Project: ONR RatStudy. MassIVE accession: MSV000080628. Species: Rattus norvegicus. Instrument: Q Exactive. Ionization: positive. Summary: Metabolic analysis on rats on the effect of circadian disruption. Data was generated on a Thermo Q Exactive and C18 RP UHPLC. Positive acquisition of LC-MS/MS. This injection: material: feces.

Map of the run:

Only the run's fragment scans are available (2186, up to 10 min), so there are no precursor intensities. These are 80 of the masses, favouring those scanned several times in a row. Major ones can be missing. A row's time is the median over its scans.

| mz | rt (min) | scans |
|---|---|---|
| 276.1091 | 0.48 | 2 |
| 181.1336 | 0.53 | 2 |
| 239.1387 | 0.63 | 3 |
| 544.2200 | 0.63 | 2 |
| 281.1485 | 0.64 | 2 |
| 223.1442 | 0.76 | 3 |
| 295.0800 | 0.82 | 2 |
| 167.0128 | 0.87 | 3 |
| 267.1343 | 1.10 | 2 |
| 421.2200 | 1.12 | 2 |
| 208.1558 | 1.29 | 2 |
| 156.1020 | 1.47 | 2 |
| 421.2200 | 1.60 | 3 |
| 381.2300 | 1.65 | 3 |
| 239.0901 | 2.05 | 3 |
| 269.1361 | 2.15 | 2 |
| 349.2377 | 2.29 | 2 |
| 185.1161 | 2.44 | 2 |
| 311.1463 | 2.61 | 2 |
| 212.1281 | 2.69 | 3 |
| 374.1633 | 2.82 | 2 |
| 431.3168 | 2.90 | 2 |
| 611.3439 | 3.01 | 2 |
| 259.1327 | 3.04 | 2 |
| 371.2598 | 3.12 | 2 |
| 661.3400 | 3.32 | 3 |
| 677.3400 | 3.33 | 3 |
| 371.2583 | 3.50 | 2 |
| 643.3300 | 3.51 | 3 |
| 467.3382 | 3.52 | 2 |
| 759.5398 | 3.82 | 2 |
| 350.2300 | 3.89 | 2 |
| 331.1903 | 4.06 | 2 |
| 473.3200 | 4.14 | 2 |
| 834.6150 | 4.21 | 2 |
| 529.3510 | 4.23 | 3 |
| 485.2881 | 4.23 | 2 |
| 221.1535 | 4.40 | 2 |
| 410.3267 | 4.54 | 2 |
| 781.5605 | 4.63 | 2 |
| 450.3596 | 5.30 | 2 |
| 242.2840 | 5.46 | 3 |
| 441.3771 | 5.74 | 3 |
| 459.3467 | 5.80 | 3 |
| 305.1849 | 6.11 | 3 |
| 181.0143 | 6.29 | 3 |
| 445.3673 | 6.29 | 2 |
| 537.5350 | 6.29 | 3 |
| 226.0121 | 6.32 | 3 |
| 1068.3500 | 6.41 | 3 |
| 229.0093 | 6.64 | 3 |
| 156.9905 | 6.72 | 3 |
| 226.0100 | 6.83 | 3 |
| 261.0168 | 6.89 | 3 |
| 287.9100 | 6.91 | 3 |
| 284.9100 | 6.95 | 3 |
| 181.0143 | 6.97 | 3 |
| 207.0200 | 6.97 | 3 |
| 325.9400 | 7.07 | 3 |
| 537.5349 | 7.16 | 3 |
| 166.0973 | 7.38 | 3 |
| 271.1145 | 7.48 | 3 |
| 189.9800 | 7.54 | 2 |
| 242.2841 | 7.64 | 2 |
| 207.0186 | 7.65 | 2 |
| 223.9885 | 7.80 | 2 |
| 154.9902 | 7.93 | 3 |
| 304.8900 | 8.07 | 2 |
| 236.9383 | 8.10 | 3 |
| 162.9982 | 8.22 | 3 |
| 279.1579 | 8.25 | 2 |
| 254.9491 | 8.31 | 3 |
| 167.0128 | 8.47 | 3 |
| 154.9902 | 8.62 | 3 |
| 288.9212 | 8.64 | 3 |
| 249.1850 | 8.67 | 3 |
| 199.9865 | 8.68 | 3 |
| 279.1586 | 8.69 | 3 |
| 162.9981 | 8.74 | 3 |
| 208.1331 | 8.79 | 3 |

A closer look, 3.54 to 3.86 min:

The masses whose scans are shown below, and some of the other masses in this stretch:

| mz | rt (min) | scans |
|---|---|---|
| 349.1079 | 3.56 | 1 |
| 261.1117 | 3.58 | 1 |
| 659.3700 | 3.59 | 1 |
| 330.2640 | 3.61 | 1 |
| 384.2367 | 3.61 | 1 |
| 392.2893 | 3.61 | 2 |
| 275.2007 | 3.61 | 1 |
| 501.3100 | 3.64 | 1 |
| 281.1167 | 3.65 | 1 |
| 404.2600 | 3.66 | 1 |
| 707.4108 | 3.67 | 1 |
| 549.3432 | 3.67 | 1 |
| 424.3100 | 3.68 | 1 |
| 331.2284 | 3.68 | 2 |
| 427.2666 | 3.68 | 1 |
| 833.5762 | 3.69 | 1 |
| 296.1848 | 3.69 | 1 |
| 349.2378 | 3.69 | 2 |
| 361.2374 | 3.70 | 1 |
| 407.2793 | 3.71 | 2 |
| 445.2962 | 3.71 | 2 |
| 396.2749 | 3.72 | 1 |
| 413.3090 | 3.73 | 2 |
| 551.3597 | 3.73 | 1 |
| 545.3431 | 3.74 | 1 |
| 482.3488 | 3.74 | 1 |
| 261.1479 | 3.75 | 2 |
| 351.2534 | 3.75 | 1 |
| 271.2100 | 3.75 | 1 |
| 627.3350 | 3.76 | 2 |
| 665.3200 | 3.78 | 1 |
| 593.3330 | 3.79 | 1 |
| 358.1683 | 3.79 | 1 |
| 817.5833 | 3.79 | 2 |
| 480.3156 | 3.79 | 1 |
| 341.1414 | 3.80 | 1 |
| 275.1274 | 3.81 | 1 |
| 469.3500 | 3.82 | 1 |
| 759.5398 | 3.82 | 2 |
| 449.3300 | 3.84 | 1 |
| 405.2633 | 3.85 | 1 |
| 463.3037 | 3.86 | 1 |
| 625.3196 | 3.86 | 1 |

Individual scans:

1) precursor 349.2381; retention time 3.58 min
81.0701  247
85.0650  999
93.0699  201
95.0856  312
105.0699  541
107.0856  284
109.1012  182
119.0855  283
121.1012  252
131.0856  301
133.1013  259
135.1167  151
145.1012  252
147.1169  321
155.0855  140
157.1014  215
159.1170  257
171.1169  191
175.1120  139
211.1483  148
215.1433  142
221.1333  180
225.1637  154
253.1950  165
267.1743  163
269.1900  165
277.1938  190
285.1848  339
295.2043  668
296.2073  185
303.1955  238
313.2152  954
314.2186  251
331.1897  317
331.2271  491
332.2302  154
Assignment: Likely formula C21H32O4 ([M+H]+, ion C21H33O4+). Estimated probability 0.81. Class: Steroids and steroid derivatives.
Possible structures for C21H32O4 [M+H]+ (probability):
- CC(=O)C1CCC2C3CC(=O)C4CC(O)C(O)CC4(C)C3CCC12C: 0.05
- Alfadolone, CC12CC(=O)C3C(CCC4CC(O)CCC43C)C1CCC2C(=O)CO: 0.05
- not listed: 0.90
Peak formulas, by exact mass:
- 331.2271 C21H31O3+ (H2O lost)
- 313.2152 C21H29O2+ (2 H2O lost)
- 303.1955 C19H27O3+ (C2H6O lost)
- 295.2043 C21H27O+ (3 H2O lost)
- 285.1848 C19H25O2+
- 277.1938 C21H25+
- 269.1900 C19H25O+
- 267.1743 C19H23O+
- 253.1950 C19H25+
- 215.1433 C15H19O+
- 175.1120 C12H15O+
- 171.1169 C13H15+
- 159.1170 C12H15+
- 157.1014 C12H13+
- 155.0855 C12H11+
- 147.1169 C11H15+
- 145.1012 C11H13+
- 135.1167 C10H15+
- 131.0856 C10H11+
- 119.0855 C9H11+
- 109.1012 C8H13+
- 107.0856 C8H11+
- 105.0699 C8H9+
- 95.0856 C7H11+
- 93.0699 C7H9+
- 85.0650 C5H9O+
- 81.0701 C6H9+

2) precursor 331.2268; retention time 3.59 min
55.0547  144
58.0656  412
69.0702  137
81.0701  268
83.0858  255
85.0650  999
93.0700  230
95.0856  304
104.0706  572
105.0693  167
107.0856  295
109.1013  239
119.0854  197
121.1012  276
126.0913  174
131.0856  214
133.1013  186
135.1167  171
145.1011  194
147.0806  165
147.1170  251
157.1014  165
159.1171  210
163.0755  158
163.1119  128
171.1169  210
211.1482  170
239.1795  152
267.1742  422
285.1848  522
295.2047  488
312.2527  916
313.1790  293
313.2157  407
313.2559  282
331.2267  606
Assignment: Comes out with scan 1, and together they fit one molecule, C21H32O4, as [M+H]+ there and [M+H-H2O]+ here. That would make the ion C21H31O3+.
Peak formulas, by exact mass:
- 331.2267 C21H31O3+ precursor
- 313.2157 C21H29O2+ (H2O lost)
- 295.2047 C21H27O+ (2 H2O lost)
- 285.1848 C19H25O2+ (C2H6O lost)
- 267.1742 C19H23O+
- 239.1795 C18H23+ (C3H8O3 lost)
- 211.1482 C16H19+
- 171.1169 C13H15+
- 163.1119 C11H15O+
- 163.0755 C10H11O2+
- 159.1171 C12H15+
- 157.1014 C12H13+
- 147.1170 C11H15+
- 147.0806 C10H11O+
- 145.1011 C11H13+
- 135.1167 C10H15+
- 131.0856 C10H11+
- 119.0854 C9H11+
- 109.1013 C8H13+
- 107.0856 C8H11+
- 105.0693 C8H9+
- 95.0856 C7H11+
- 93.0700 C7H9+
- 85.0650 C5H9O+
- 83.0858 C6H11+
- 81.0701 C6H9+
- 69.0702 C5H9+
- 55.0547 C4H7+

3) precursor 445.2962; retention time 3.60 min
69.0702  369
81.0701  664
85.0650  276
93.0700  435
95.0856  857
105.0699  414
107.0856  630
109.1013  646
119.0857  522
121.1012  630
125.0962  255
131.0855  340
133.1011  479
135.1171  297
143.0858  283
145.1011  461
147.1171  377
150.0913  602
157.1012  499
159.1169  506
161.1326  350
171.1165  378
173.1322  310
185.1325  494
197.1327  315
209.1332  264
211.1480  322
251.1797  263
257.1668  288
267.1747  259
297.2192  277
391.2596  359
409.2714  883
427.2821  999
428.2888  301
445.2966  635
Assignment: Composition C27H41O5+; not identified further. A better scan would help confirm this. Estimated probability 0.95.
Peak formulas, by exact mass:
- 445.2966 C27H41O5+ precursor
- 427.2821 C27H39O4+ (H2O lost)
- 409.2714 C27H37O3+ (2 H2O lost)
- 297.2192 C21H29O+
- 267.1747 C19H23O+
- 251.1797 C19H23+
- 211.1480 C16H19+
- 209.1332 C16H17+
- 197.1327 C15H17+
- 185.1325 C14H17+
- 173.1322 C13H17+
- 171.1165 C13H15+
- 161.1326 C12H17+
- 159.1169 C12H15+
- 157.1012 C12H13+
- 147.1171 C11H15+
- 145.1011 C11H13+
- 143.0858 C11H11+
- 135.1171 C10H15+
- 131.0855 C10H11+
- 125.0962 C8H13O+
- 119.0857 C9H11+
- 109.1013 C8H13+
- 107.0856 C8H11+
- 105.0699 C8H9+
- 95.0856 C7H11+
- 93.0700 C7H9+
- 85.0650 C5H9O+
- 81.0701 C6H9+
- 69.0702 C5H9+

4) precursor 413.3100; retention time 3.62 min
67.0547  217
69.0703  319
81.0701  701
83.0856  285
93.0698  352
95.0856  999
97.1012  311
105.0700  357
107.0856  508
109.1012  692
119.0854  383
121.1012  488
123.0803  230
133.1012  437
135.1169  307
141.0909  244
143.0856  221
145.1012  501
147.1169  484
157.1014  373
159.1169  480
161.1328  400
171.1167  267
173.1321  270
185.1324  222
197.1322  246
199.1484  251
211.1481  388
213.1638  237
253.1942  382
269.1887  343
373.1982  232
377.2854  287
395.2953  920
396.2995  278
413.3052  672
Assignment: Fragments with one fitting formula: 173.1321 C13H17+, 171.1167 C13H15+, 161.1328 C12H17+, 159.1169 C12H15+, 157.1014 C12H13+, 147.1169 C11H15+, 145.1012 C11H13+, 143.0856 C11H11+, 135.1169 C10H15+, 119.0854 C9H11+, 109.1012 C8H13+, 107.0856 C8H11+, 105.0700 C8H9+, 97.1012 C7H13+, 95.0856 C7H11+, 93.0698 C7H9+, 83.0856 C6H11+, 81.0701 C6H9+, 69.0703 C5H9+, 67.0547 C5H7+. No formula scored well. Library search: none.

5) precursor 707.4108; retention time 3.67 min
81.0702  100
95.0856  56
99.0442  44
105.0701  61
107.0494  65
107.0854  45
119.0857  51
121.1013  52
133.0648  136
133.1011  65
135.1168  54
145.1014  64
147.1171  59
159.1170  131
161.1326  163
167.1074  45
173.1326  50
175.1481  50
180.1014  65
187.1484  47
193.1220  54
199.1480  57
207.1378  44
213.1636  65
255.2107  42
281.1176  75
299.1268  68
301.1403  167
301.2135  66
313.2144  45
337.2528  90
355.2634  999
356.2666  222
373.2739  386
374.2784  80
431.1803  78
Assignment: Fragments with one fitting formula: 161.1326 C12H17+, 159.1170 C12H15+, 147.1171 C11H15+, 145.1014 C11H13+, 135.1168 C10H15+, 119.0857 C9H11+, 105.0701 C8H9+, 95.0856 C7H11+, 81.0702 C6H9+. No formula scored well. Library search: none.

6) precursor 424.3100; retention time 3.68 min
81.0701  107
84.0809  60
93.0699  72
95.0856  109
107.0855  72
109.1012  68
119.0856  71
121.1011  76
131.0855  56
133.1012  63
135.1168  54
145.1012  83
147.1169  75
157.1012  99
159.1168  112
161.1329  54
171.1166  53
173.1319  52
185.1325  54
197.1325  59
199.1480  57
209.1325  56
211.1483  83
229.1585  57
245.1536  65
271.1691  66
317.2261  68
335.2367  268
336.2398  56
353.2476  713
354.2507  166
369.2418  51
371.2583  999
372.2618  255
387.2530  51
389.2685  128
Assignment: Fragments with one fitting formula: 171.1166 C13H15+, 161.1329 C12H17+, 159.1168 C12H15+, 157.1012 C12H13+, 147.1169 C11H15+, 145.1012 C11H13+, 135.1168 C10H15+, 131.0855 C10H11+, 119.0856 C9H11+, 109.1012 C8H13+, 107.0855 C8H11+, 95.0856 C7H11+, 93.0699 C7H9+, 84.0809 C5H10N+, 81.0701 C6H9+. No formula scored well. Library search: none.

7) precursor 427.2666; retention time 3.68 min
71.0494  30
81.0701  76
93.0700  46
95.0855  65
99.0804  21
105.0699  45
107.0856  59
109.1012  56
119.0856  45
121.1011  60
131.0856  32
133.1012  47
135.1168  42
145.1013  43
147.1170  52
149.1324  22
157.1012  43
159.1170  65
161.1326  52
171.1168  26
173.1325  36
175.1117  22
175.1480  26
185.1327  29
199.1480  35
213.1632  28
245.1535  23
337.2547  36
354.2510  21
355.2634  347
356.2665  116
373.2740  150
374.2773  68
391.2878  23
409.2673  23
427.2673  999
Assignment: Composition C21H40NaO7+; not identified further. Estimated probability 0.95. Class: Fatty Acyls. Another ion of the same compound would help confirm this.
Peak formulas, by exact mass:
- 427.2673 C21H40NaO7+ precursor
- 213.1632 C16H21+
- 199.1480 C15H19+
- 185.1327 C14H17+
- 175.1480 C13H19+
- 175.1117 C12H15O+
- 173.1325 C13H17+
- 171.1168 C13H15+
- 161.1326 C12H17+
- 159.1170 C12H15+
- 157.1012 C12H13+
- 149.1324 C11H17+
- 147.1170 C11H15+
- 145.1013 C11H13+
- 135.1168 C10H15+
- 131.0856 C10H11+
- 119.0856 C9H11+
- 109.1012 C8H13+
- 107.0856 C8H11+
- 105.0699 C8H9+
- 99.0804 C6H11O+
- 95.0855 C7H11+
- 93.0700 C7H9+
- 81.0701 C6H9+
- 71.0494 C4H7O+

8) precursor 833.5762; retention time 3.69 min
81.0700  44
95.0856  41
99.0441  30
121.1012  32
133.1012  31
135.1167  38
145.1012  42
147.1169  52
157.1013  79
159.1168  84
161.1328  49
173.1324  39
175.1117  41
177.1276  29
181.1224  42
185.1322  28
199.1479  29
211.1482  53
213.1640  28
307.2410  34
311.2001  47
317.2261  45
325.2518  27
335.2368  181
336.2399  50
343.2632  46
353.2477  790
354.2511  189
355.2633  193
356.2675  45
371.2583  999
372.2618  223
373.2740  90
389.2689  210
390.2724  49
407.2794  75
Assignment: Fragments with one fitting formula: 159.1168 C12H15+, 157.1013 C12H13+, 147.1169 C11H15+. No formula scored well. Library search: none.

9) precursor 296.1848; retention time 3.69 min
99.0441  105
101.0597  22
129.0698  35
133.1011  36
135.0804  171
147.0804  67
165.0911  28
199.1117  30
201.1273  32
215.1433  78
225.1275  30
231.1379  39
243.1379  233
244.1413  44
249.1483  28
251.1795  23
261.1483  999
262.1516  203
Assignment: Best ion formula, uncertain: C16H26NO4+. Estimated probability 0.52.
Peak formulas, by exact mass:
- 261.1483 C16H21O3+ (H2O + NH3 lost)
- 243.1379 C16H19O2+ (2 H2O + NH3 lost)
- 215.1433 C15H19O+
- 147.0804 C10H11O+
- 135.0804 C9H11O+
- 99.0441 C5H7O2+

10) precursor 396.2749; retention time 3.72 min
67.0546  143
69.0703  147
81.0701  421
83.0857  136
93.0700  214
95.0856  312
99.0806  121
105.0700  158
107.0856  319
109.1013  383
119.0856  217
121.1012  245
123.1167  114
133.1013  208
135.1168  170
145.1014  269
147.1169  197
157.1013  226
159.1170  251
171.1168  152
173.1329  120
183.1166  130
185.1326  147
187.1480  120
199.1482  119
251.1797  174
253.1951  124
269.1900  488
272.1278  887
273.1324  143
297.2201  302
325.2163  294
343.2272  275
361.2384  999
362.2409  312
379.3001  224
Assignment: Likely formula C22H34O5 ([M+NH4]+, ion C22H38NO5+). Estimated probability 0.98. Class: Steroids and steroid derivatives.
Peak formulas, by exact mass:
- 361.2384 C22H33O4+ (H2O + NH3 lost)
- 343.2272 C22H31O3+ (2 H2O + NH3 lost)
- 325.2163 C22H29O2+
- 297.2201 C21H29O+
- 269.1900 C19H25O+
- 253.1951 C19H25+
- 251.1797 C19H23+
- 199.1482 C15H19+
- 187.1480 C14H19+
- 185.1326 C14H17+
- 183.1166 C14H15+
- 173.1329 C13H17+
- 171.1168 C13H15+
- 159.1170 C12H15+
- 157.1013 C12H13+
- 147.1169 C11H15+
- 145.1014 C11H13+
- 135.1168 C10H15+
- 123.1167 C9H15+
- 119.0856 C9H11+
- 109.1013 C8H13+
- 107.0856 C8H11+
- 105.0700 C8H9+
- 99.0806 C6H11O+
- 95.0856 C7H11+
- 93.0700 C7H9+
- 83.0857 C6H11+
- 81.0701 C6H9+
- 69.0703 C5H9+
- 67.0546 C5H7+

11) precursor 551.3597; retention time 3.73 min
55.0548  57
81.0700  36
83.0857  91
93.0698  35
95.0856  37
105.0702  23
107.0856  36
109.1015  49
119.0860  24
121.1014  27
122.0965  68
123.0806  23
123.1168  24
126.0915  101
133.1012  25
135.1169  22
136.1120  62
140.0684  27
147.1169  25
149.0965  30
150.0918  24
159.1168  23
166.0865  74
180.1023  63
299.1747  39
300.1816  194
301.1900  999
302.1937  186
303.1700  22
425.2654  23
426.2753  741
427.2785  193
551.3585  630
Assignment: Best ion formula, uncertain: C32H47N4O4+. Estimated probability 0.50.
Peak formulas, by exact mass:
- 551.3585 C32H47N4O4+ precursor
- 426.2753 C25H36N3O3+
- 301.1900 C18H25N2O2+
- 300.1816 C18H24N2O2+•
- 180.1023 C10H14NO2+
- 166.0865 C9H12NO2+
- 136.1120 C9H14N+
- 126.0915 C7H12NO+
- 122.0965 C8H12N+
- 109.1015 C8H13+
- 83.0857 C6H11+
- 55.0548 C4H7+

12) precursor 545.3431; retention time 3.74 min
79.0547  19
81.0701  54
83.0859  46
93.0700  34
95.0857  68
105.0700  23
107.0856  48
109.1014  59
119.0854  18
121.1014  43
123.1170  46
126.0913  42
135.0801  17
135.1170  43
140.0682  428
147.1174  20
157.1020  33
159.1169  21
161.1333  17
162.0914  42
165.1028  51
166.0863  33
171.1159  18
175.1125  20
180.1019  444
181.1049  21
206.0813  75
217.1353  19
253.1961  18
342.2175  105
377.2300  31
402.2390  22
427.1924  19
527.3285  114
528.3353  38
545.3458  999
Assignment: Fragments with one fitting formula: 157.1020 C12H13+, 135.1170 C10H15+, 123.1170 C9H15+, 109.1014 C8H13+, 107.0856 C8H11+, 105.0700 C8H9+, 95.0857 C7H11+, 93.0700 C7H9+, 83.0859 C6H11+, 81.0701 C6H9+. No formula scored well. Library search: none.

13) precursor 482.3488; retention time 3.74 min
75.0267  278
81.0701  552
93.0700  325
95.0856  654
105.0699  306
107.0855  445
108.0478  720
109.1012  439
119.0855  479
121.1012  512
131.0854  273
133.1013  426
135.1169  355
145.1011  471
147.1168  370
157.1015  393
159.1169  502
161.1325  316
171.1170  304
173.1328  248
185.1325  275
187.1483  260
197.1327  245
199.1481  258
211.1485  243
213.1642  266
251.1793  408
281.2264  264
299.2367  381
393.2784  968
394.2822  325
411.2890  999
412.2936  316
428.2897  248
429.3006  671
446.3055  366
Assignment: Likely formula C27H44O6 ([M+NH4]+, ion C27H48NO6+). A better scan would help confirm this. Estimated probability 0.91.
Peak formulas, by exact mass:
- 446.3055 C27H42O5+•
- 429.3006 C27H41O4+ (2 H2O + NH3 lost)
- 428.2897 C27H40O4+•
- 411.2890 C27H39O3+
- 393.2784 C27H37O2+
- 251.1793 C19H23+
- 213.1642 C16H21+
- 211.1485 C16H19+
- 199.1481 C15H19+
- 197.1327 C15H17+
- 187.1483 C14H19+
- 185.1325 C14H17+
- 173.1328 C13H17+
- 171.1170 C13H15+
- 161.1325 C12H17+
- 159.1169 C12H15+
- 157.1015 C12H13+
- 147.1168 C11H15+
- 145.1011 C11H13+
- 135.1169 C10H15+
- 131.0854 C10H11+
- 119.0855 C9H11+
- 109.1012 C8H13+
- 107.0855 C8H11+
- 105.0699 C8H9+
- 95.0856 C7H11+
- 93.0700 C7H9+
- 81.0701 C6H9+

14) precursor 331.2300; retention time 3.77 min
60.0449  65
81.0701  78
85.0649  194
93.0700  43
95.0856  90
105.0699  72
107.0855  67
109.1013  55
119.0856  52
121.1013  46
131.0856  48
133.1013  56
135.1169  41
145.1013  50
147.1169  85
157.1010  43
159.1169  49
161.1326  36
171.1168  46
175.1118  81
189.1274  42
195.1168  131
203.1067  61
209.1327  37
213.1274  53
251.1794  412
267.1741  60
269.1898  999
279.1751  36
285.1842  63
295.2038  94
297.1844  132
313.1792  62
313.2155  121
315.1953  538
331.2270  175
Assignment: Comes out with scan 1, and together they fit one molecule, C21H32O4, as [M+H]+ there and [M+H-H2O]+ here. So this ion is probably C21H31O3+.
Peak formulas, by exact mass:
- 331.2270 C21H31O3+ precursor
- 315.1953 C20H27O3+ (CH4 lost)
- 313.2155 C21H29O2+ (H2O lost)
- 297.1844 C20H25O2+
- 295.2038 C21H27O+ (2 H2O lost)
- 285.1842 C19H25O2+ (C2H6O lost)
- 269.1898 C19H25O+ (C2H6O2 lost)
- 267.1741 C19H23O+
- 251.1794 C19H23+
- 213.1274 C15H17O+
- 203.1067 C13H15O2+
- 189.1274 C13H17O+
- 175.1118 C12H15O+
- 171.1168 C13H15+
- 159.1169 C12H15+
- 157.1010 C12H13+
- 147.1169 C11H15+
- 145.1013 C11H13+
- 135.1169 C10H15+
- 131.0856 C10H11+
- 119.0856 C9H11+
- 109.1013 C8H13+
- 107.0855 C8H11+
- 105.0699 C8H9+
- 95.0856 C7H11+
- 93.0700 C7H9+
- 85.0649 C5H9O+
- 81.0701 C6H9+

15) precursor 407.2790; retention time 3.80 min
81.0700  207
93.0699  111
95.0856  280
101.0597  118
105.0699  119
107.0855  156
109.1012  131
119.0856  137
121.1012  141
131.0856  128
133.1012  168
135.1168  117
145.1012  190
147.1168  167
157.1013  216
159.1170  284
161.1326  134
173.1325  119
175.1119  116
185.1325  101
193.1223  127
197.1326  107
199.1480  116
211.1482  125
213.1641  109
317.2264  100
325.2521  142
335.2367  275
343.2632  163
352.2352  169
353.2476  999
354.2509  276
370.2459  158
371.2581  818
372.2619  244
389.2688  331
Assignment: Likely formula C24H38O5 ([M+H]+, ion C24H39O5+). Estimated probability 0.87. Class: Steroids and steroid derivatives.
Peak formulas, by exact mass:
- 389.2688 C24H37O4+ (H2O lost)
- 371.2581 C24H35O3+ (2 H2O lost)
- 353.2476 C24H33O2+ (3 H2O lost)
- 343.2632 C23H35O2+ (CH2O2 + H2O lost)
- 335.2367 C24H31O+
- 325.2521 C23H33O+
- 317.2264 C24H29+
- 213.1641 C16H21+
- 211.1482 C16H19+
- 199.1480 C15H19+
- 197.1326 C15H17+
- 193.1223 C12H17O2+
- 185.1325 C14H17+
- 175.1119 C12H15O+
- 173.1325 C13H17+
- 161.1326 C12H17+
- 159.1170 C12H15+
- 157.1013 C12H13+
- 147.1168 C11H15+
- 145.1012 C11H13+
- 135.1168 C10H15+
- 131.0856 C10H11+
- 119.0856 C9H11+
- 109.1012 C8H13+
- 107.0855 C8H11+
- 105.0699 C8H9+
- 101.0597 C5H9O2+
- 95.0856 C7H11+
- 93.0699 C7H9+
- 81.0700 C6H9+

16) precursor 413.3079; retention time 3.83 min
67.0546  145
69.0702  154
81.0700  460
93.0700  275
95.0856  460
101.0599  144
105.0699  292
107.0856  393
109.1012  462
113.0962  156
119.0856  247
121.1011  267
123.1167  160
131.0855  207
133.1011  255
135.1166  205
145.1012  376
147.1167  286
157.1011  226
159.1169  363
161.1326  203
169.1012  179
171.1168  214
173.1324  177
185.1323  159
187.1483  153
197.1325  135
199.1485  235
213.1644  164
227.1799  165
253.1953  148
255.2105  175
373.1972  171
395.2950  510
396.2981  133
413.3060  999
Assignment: Composition C27H41O3+; not identified further. Estimated probability 0.94. Class: Steroids and steroid derivatives. A better scan would help confirm this.
Possible structures for C27H40O3 [M+H]+ (probability):
- Calcipotriol, C=C1C(=CC=C2CCCC3(C)C2CCC3C(C)C=CC(O)C2CC2)CC(O)CC1O: 0.12
- not listed: 0.88
Peak formulas, by exact mass:
- 413.3060 C27H41O3+ precursor
- 395.2950 C27H39O2+ (H2O lost)
- 255.2105 C19H27+
- 253.1953 C19H25+
- 227.1799 C17H23+
- 213.1644 C16H21+
- 199.1485 C15H19+
- 197.1325 C15H17+
- 187.1483 C14H19+
- 185.1323 C14H17+
- 173.1324 C13H17+
- 171.1168 C13H15+
- 169.1012 C13H13+
- 161.1326 C12H17+
- 159.1169 C12H15+
- 157.1011 C12H13+
- 147.1167 C11H15+
- 145.1012 C11H13+
- 135.1166 C10H15+
- 131.0855 C10H11+
- 123.1167 C9H15+
- 119.0856 C9H11+
- 113.0962 C7H13O+
- 109.1012 C8H13+
- 107.0856 C8H11+
- 105.0699 C8H9+
- 101.0599 C5H9O2+
- 95.0856 C7H11+
- 93.0700 C7H9+
- 81.0700 C6H9+
- 69.0702 C5H9+
- 67.0546 C5H7+

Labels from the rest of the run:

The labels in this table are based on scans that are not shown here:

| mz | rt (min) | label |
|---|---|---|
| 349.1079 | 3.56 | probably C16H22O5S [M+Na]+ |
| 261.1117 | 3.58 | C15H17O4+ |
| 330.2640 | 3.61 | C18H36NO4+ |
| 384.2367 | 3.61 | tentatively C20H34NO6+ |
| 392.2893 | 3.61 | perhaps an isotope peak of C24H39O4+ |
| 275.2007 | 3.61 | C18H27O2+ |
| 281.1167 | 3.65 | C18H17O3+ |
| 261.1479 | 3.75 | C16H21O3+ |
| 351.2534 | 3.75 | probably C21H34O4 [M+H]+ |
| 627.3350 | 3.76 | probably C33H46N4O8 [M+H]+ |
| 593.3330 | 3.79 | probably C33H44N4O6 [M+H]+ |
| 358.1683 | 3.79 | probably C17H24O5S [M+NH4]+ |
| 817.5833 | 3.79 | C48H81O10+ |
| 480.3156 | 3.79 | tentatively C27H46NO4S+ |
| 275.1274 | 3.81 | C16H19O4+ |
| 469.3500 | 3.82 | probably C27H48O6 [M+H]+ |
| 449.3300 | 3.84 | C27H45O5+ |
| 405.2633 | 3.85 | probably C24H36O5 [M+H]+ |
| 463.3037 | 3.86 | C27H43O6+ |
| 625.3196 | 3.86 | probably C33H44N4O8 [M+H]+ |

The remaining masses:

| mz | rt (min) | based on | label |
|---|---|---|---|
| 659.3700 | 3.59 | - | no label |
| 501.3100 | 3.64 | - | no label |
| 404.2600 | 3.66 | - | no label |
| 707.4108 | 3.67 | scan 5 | no label |
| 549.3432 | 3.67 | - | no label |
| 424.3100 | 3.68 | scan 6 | no label |
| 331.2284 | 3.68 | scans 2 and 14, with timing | probably [M+H-H2O]+ of the molecule that gives 349.2378 (C21H32O4) |
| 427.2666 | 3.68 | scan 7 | probably C21H40NaO7+ |
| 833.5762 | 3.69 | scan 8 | no label |
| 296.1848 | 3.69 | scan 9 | tentatively C16H26NO4+ |
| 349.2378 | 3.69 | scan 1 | probably C21H32O4 [M+H]+ |
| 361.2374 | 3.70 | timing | probably [M+H-H2O]+ of the molecule that gives 396.2749 (C22H34O5) |
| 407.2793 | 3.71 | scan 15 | probably C24H38O5 [M+H]+ |
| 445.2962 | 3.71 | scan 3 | probably C27H41O5+ |
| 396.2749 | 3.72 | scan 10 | probably C22H34O5 [M+NH4]+ |
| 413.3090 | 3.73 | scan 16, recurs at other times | probably C27H41O3+ (perhaps background, or a peak's tail) |
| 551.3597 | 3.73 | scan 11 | tentatively C32H47N4O4+ |
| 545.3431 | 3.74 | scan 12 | no label |
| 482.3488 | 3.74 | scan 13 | probably C27H44O6 [M+NH4]+ |
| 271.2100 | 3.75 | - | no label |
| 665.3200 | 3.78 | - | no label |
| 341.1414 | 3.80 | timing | probably [M+H]+ of the molecule that gives 358.1683 (C17H24O5S) |
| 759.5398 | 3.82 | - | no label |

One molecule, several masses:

- At 3.69 min, 2 masses probably come from one molecule, C21H32O4: 349.2378 [M+H]+ and 331.2284 [M+H-H2O]+.
- At 3.72 min, 2 masses probably come from one molecule, C22H34O5: 396.2749 [M+NH4]+ and 361.2374 [M+H-H2O]+.
- At 3.79 min, 2 masses probably come from one molecule, C17H24O5S: 358.1683 [M+NH4]+ and 341.1414 [M+H]+.